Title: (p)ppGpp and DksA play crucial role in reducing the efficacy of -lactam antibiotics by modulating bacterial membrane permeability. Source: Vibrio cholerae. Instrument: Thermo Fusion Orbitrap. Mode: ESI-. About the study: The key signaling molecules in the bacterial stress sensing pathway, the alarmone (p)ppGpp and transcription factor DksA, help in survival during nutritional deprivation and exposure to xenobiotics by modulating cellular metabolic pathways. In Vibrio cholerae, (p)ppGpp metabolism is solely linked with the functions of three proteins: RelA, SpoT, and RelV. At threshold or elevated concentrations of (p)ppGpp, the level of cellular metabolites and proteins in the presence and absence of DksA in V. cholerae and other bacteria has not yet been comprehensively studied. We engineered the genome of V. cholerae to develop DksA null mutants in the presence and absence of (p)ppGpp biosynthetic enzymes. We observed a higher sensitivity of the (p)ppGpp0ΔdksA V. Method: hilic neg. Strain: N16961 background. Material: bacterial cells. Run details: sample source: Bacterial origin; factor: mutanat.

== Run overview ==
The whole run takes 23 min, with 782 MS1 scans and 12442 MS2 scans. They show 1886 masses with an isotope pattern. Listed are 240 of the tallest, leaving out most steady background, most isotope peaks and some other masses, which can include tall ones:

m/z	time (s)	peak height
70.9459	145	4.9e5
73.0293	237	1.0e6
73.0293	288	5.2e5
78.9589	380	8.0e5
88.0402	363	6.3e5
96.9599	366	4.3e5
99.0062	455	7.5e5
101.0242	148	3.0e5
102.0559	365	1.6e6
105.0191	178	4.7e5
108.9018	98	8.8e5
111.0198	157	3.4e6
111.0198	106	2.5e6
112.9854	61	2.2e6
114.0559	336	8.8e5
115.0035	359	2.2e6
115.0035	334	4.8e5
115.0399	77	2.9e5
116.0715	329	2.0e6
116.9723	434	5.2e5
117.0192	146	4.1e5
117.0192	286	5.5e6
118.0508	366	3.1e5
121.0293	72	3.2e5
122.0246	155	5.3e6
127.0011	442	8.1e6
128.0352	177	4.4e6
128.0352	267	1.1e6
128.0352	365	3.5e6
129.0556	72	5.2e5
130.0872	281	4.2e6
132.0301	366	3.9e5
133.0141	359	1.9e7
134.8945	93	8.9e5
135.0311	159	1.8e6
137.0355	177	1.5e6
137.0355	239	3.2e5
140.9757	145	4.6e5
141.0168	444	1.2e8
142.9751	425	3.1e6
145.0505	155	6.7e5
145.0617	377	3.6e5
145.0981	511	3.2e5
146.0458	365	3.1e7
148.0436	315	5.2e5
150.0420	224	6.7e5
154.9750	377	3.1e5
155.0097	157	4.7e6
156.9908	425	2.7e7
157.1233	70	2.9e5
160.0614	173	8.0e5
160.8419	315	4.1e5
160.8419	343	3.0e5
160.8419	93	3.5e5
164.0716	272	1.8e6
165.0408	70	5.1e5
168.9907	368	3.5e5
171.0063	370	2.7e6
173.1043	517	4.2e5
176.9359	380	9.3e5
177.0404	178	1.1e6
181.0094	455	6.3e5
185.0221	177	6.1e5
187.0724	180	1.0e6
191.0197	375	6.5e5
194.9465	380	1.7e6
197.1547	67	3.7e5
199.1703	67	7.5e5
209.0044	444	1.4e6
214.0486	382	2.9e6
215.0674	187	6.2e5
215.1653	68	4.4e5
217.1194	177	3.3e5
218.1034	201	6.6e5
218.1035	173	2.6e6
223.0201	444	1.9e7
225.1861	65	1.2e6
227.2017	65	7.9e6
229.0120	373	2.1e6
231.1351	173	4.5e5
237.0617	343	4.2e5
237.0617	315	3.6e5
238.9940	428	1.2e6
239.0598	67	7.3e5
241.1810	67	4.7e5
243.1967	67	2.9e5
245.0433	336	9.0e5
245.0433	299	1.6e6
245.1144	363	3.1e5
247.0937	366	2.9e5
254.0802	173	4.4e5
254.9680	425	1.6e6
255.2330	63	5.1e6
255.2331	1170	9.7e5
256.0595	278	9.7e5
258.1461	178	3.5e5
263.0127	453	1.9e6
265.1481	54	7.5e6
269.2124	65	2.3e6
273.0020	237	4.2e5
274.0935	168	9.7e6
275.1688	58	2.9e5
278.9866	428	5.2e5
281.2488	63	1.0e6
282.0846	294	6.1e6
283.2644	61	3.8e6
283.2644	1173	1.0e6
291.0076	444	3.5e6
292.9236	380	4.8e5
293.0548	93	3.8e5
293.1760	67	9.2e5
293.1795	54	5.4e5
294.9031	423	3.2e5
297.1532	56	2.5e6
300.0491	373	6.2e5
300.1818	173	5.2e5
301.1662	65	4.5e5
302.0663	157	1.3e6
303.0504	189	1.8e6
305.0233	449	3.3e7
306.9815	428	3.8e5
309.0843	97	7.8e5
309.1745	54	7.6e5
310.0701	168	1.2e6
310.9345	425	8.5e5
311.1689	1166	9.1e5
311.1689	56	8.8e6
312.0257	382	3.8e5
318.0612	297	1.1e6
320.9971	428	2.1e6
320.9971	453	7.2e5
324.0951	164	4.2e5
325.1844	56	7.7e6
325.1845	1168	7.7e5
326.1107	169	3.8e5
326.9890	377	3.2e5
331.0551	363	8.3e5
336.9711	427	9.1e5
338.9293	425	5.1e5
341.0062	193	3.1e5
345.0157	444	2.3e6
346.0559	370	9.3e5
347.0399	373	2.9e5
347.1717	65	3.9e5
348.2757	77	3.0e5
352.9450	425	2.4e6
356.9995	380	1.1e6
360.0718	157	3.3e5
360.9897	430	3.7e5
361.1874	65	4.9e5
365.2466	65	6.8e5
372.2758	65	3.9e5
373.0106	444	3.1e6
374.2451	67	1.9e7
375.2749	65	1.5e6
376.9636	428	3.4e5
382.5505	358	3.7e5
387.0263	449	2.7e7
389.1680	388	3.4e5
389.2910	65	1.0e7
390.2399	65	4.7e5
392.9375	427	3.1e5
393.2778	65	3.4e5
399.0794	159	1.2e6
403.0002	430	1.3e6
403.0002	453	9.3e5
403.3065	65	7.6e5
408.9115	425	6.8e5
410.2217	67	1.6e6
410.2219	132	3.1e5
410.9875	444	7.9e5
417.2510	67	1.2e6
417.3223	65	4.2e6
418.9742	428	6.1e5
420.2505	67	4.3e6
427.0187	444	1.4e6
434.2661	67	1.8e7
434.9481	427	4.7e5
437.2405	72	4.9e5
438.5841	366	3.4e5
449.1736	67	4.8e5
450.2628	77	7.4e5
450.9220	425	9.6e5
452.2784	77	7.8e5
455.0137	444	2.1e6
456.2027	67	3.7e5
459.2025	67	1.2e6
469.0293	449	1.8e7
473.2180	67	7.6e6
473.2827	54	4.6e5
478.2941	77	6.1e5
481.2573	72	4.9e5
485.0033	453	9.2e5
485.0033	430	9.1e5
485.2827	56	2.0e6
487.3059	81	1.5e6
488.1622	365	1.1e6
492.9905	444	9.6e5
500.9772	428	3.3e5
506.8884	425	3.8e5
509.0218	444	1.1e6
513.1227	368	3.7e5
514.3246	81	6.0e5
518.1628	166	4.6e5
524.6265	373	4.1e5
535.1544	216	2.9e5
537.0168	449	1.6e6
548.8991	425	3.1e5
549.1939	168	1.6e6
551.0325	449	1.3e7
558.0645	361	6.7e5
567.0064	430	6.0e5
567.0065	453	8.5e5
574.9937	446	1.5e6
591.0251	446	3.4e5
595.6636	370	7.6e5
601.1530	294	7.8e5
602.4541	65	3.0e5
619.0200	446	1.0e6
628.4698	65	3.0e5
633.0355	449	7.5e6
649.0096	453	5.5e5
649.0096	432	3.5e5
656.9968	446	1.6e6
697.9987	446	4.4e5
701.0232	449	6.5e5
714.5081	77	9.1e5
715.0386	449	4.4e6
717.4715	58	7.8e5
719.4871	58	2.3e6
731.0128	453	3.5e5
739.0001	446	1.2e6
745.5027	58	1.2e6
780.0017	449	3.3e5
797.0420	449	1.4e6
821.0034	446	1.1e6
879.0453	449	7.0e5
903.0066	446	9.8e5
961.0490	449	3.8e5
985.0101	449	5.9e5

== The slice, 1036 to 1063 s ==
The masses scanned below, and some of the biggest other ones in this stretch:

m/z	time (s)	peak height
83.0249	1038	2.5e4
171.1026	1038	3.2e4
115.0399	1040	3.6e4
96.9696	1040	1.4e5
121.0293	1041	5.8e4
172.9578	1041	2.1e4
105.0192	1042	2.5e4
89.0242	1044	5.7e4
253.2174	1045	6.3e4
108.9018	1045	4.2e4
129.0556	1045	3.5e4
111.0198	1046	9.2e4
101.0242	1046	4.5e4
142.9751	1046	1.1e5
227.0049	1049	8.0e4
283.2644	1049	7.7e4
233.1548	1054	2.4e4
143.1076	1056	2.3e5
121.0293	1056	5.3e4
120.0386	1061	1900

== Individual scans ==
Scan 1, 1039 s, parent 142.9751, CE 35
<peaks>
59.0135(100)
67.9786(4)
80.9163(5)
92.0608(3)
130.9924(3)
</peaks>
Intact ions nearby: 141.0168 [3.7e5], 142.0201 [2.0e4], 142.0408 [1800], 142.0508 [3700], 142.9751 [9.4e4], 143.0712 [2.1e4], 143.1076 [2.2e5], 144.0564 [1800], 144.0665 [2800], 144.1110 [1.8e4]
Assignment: Tentative composition C2H4ClO5-. This ion alone may not settle the call. The spectrum may be mixed.

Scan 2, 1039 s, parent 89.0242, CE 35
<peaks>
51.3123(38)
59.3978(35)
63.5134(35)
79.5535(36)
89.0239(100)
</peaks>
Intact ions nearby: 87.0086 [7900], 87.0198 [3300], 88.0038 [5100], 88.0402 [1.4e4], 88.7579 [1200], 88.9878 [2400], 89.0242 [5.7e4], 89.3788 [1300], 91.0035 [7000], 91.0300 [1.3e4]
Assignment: The ion is C3H5O3-. May be an in-source fragment.

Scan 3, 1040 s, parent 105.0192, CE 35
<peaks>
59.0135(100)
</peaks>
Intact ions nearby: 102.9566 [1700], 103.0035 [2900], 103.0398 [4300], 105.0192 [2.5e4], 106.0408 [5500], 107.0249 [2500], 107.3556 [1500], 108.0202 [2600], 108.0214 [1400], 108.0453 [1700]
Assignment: The ion is C3H5O4-. A better scan would help confirm this.
Annotated peaks: 59.0135: C2H3O2- (loss of CH2O2)

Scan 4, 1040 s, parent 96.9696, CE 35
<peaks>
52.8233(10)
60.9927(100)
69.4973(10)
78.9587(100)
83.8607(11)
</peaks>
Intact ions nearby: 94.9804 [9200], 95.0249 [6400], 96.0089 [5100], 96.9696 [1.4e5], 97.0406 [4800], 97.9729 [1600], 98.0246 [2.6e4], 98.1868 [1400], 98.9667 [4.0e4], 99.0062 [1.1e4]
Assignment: Ion CH2ClO3-, likely [M-H]- of CH3ClO3; structure open. A better scan would help confirm this.
Ranked candidates: 0.28 chloromethanetriol, OC(O)(O)Cl as [M-H]- | 0.09 Carbonic acid, O=C(O)O as [M+Cl]- | 0.63 not listed
Annotated peaks: 78.9587: CClO2- (loss of H2O) | 60.9927: CHO3- (loss of HCl)

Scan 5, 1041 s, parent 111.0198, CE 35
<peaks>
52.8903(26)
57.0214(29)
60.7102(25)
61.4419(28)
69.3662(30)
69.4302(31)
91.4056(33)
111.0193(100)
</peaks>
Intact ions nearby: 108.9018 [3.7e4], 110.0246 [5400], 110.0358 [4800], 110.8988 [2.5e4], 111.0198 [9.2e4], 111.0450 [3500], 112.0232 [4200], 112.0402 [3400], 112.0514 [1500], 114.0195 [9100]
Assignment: Tentative composition C4H3N2O2-. A better scan would help confirm this. Much of the strong signal is not assigned to this ion.

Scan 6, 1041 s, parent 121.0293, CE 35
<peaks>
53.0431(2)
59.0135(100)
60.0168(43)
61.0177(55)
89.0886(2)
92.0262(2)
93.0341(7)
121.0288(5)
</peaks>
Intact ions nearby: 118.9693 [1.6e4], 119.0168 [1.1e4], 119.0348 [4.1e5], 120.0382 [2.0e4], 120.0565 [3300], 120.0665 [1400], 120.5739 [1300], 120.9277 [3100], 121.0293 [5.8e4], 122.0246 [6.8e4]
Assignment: Ion C7H5O2-, likely [M-H]- of C7H6O2; structure open.

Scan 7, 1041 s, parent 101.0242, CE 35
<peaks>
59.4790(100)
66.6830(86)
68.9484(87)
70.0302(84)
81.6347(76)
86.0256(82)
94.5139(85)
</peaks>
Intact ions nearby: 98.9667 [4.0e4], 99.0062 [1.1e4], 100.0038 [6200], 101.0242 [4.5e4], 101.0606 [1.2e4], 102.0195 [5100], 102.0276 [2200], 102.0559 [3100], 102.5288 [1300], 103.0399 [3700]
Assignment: The ion is C4H5O3-. A better scan would help confirm this. Much of the strong signal is not assigned to this ion.

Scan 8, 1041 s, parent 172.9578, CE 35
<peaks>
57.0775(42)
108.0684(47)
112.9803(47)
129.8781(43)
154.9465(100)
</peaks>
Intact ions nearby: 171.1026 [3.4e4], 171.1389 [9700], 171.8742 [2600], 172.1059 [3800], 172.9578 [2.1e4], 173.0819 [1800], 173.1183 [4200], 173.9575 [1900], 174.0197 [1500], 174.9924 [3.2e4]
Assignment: Reads as inorganic or metal-containing ion.

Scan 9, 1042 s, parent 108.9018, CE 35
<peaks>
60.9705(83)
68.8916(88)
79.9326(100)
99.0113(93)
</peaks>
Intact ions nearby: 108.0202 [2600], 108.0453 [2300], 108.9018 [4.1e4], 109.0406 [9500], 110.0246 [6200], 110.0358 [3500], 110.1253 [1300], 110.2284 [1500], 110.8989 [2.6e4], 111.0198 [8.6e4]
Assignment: Reads as inorganic or metal-containing ion.

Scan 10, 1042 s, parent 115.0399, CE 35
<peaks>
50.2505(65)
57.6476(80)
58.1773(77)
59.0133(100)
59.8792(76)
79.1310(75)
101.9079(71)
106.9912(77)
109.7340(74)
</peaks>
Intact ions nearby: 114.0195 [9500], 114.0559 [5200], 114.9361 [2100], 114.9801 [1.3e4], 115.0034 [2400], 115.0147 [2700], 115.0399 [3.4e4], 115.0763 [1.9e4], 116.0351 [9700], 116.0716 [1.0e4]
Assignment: Tentative composition C5H7O3-. Much of the strong signal is not assigned to this ion. The spectrum may be mixed.

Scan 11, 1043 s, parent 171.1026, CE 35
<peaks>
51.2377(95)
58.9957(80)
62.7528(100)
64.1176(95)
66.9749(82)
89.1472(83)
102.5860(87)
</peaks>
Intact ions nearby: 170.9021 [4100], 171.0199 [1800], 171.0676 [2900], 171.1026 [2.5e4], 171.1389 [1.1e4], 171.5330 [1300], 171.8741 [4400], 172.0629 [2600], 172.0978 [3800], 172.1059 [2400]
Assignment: Tentative composition C9H15O3-. A better scan would help confirm this. Much of the strong signal is not assigned to this ion.

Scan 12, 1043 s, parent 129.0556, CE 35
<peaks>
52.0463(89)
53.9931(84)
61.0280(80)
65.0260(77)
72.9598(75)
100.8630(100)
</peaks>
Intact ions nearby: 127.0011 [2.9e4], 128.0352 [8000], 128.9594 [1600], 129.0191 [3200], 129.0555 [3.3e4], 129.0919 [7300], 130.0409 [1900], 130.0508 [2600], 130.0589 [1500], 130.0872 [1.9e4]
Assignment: Tentative composition C6H9O3-. A better scan would help confirm this. Much of the strong signal is not assigned to this ion.

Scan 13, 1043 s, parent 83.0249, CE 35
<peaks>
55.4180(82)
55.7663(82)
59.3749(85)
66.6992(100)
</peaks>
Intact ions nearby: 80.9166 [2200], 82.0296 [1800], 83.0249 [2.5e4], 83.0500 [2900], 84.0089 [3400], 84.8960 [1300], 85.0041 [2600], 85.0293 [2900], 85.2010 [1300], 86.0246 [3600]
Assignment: Tentative composition C3H3N2O-. A better scan would help confirm this. Much of the strong signal is not assigned to this ion.

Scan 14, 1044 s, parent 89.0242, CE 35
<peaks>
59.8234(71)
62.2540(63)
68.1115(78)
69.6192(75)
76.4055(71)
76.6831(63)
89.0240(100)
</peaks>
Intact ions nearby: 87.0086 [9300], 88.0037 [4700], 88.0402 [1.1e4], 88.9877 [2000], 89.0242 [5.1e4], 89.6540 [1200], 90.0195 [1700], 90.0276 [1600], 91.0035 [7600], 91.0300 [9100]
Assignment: The ion is C3H5O3-. May be an in-source fragment. Much of the strong signal is not assigned to this ion.

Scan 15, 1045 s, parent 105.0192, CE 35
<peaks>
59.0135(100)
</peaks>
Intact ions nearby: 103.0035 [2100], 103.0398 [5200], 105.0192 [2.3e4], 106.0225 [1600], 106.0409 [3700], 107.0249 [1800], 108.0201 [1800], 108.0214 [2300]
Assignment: Tentative composition C3H5O4-.
Annotated peaks: 59.0135: C2H3O2- (loss of CH2O2)

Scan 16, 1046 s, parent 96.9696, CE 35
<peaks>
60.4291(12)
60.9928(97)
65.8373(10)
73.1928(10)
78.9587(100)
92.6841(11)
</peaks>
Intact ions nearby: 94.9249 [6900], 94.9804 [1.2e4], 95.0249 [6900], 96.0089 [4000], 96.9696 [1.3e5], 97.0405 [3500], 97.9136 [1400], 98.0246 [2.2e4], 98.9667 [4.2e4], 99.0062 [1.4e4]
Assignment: Ion CH2ClO3-, likely [M-H]- of CH3ClO3; structure open. A better scan would help confirm this.
Ranked candidates: 0.28 chloromethanetriol, OC(O)(O)Cl as [M-H]- | 0.09 Carbonic acid, O=C(O)O as [M+Cl]- | 0.63 not listed
Annotated peaks: 78.9587: CClO2- (loss of H2O) | 60.9928: CHO3- (loss of HCl)

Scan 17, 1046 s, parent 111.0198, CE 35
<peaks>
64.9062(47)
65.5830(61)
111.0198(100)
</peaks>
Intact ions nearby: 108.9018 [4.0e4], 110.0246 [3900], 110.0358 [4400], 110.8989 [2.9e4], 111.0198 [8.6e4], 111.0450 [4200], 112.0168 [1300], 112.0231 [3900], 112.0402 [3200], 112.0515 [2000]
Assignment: Tentative composition C4H3N2O2-. A better scan would help confirm this. Much of the strong signal is not assigned to this ion.

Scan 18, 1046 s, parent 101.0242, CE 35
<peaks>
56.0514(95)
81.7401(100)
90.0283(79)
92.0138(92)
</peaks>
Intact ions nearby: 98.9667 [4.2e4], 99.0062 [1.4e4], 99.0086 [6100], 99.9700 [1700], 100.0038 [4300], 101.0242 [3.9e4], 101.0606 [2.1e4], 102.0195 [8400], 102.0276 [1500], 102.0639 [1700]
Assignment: The ion is C4H5O3-. A better scan would help confirm this. Much of the strong signal is not assigned to this ion.

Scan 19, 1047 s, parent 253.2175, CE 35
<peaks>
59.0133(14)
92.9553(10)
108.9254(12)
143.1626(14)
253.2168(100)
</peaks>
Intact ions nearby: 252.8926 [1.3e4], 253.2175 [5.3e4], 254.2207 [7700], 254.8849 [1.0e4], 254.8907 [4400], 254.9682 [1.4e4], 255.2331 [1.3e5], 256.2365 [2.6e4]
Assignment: Tentative composition C16H29O2-.

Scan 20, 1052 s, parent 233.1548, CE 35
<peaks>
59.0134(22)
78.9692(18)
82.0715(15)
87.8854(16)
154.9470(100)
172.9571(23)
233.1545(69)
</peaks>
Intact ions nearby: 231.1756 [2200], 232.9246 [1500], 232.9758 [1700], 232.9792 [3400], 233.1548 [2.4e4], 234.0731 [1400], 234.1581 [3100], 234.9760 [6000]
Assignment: Tentative composition C15H21O2-. A better scan would help confirm this. Much of the strong signal is not assigned to this ion.

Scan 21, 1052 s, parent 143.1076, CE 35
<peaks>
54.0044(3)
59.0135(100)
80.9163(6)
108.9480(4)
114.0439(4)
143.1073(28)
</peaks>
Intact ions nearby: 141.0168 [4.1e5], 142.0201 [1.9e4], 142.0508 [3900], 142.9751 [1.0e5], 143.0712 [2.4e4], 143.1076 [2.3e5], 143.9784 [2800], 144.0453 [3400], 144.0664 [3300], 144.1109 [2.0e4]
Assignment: Ion C8H15O2-, likely [M-H]- of C8H16O2; structure open.
Ranked candidates for C8H16O2 [M-H]-: 0.15 Hexyl acetate, CCCCCCOC(C)=O | 0.10 octanoate, CCCCCCCC(=O)O | 0.75 not listed
Annotated peaks: 143.1073: precursor | 59.0135: C2H3O2- (loss of C6H12)

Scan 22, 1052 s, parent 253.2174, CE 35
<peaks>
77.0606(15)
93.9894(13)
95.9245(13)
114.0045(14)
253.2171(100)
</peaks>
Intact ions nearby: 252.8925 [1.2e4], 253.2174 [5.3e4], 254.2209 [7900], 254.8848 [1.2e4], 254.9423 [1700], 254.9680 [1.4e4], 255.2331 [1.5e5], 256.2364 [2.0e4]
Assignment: Tentative composition C16H29O2-.

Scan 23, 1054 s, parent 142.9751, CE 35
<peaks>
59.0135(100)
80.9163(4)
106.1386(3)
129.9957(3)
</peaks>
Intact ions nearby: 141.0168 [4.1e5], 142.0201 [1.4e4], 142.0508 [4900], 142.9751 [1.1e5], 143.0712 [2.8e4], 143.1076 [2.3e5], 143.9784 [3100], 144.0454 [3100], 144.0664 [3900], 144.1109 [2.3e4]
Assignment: Tentative composition C2H4ClO5-. This ion alone may not settle the call. The spectrum may be mixed.

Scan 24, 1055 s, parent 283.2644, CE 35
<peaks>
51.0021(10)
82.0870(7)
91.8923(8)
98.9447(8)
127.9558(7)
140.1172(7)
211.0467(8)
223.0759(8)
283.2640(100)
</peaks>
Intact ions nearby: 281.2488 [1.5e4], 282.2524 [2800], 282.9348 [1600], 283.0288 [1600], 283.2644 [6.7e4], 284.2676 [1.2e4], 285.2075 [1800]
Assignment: Tentative composition C18H35O2-.

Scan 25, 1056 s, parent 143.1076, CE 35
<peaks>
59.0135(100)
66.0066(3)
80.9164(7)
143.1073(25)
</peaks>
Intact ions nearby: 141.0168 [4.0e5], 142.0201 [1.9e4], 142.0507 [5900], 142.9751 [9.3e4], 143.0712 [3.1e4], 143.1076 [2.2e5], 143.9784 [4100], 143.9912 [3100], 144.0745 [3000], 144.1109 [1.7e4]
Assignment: Ion C8H15O2-, likely [M-H]- of C8H16O2; structure open.
Ranked candidates for C8H16O2 [M-H]-: 0.25 Hexyl acetate, CCCCCCOC(C)=O | 0.75 not listed
Annotated peaks: 143.1073: precursor | 59.0135: C2H3O2- (loss of C6H12)

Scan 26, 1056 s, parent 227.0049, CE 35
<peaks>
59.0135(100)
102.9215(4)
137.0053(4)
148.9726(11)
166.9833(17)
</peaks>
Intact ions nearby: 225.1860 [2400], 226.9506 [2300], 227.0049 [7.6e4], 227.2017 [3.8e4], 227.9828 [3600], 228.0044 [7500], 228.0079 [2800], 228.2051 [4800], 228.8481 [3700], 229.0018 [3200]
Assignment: Neutral losses: C2H4O2 to 166.9833. Ranked ion formulas (unconfirmed): C6H11O5S2- 0.36. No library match.

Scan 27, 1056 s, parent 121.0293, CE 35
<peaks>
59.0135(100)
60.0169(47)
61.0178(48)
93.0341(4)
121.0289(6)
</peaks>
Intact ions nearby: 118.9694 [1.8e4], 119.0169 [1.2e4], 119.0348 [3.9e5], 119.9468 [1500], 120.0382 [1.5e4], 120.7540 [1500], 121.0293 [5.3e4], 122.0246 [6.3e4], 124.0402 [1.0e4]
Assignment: Ion C7H5O2-, likely [M-H]- of C7H6O2; structure open.

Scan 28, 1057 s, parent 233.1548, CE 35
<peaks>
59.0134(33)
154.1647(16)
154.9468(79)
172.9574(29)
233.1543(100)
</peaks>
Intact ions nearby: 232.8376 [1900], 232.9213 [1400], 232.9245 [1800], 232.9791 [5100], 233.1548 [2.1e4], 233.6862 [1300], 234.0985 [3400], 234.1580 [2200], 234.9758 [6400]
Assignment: Tentative composition C15H21O2-. A better scan would help confirm this.

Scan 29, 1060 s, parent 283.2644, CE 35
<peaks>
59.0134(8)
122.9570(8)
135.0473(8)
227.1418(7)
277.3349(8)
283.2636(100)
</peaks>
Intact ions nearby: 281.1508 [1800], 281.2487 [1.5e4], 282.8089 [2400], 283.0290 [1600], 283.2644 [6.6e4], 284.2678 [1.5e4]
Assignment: Tentative composition C18H35O2-.

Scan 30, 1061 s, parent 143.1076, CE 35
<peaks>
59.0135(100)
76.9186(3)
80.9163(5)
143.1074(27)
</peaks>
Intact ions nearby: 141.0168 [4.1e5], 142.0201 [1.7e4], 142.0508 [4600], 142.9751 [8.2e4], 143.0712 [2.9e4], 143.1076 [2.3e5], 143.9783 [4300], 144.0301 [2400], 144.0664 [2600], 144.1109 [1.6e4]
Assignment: Ion C8H15O2-, likely [M-H]- of C8H16O2; structure open.
Ranked candidates for C8H16O2 [M-H]-: 0.25 Hexyl acetate, CCCCCCOC(C)=O | 0.75 not listed
Annotated peaks: 143.1074: precursor | 59.0135: C2H3O2- (loss of C6H12)

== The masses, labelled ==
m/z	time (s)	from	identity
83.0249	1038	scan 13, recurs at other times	tentatively C3H3N2O- (the spectrum may be mixed) (perhaps background, or a peak's tail)
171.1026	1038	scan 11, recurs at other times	tentatively C9H15O3- (the spectrum may be mixed) (perhaps background, or a peak's tail)
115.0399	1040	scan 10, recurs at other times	tentatively C5H7O3- (the spectrum may be mixed) (perhaps background, or a peak's tail)
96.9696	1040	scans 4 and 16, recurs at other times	probably CH3ClO3 [M-H]- (perhaps background, or a peak's tail)
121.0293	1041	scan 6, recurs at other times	probably C7H6O2 [M-H]- (perhaps background, or a peak's tail)
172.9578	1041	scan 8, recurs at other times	probably an inorganic or metal-containing ion (perhaps background, or a peak's tail)
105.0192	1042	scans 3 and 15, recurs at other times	probably C3H5O4- (perhaps background, or a peak's tail)
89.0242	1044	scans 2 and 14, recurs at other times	probably C3H5O3- (perhaps background, or a peak's tail)
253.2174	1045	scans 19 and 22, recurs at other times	tentatively C16H29O2- (perhaps background, or a peak's tail)
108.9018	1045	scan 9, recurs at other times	probably an inorganic or metal-containing ion (perhaps background, or a peak's tail)
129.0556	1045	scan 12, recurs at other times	tentatively C6H9O3- (the spectrum may be mixed) (perhaps background, or a peak's tail)
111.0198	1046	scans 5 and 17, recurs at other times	tentatively C4H3N2O2- (the spectrum may be mixed) (perhaps background, or a peak's tail)
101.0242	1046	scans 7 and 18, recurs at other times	probably C4H5O3- (the spectrum may be mixed) (perhaps background, or a peak's tail)
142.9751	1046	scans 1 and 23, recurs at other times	tentatively C2H4ClO5- (the spectrum may be mixed) (perhaps background, or a peak's tail)
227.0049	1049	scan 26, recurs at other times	unknown (perhaps background, or a peak's tail)
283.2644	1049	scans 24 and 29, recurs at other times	tentatively C18H35O2- (perhaps background, or a peak's tail)
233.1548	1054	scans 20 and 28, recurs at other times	tentatively C15H21O2- (the spectrum may be mixed) (perhaps background, or a peak's tail)
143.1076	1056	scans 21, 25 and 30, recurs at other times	probably C8H16O2 [M-H]- (perhaps background, or a peak's tail)
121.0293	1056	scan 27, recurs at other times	probably C7H6O2 [M-H]- (perhaps background, or a peak's tail)
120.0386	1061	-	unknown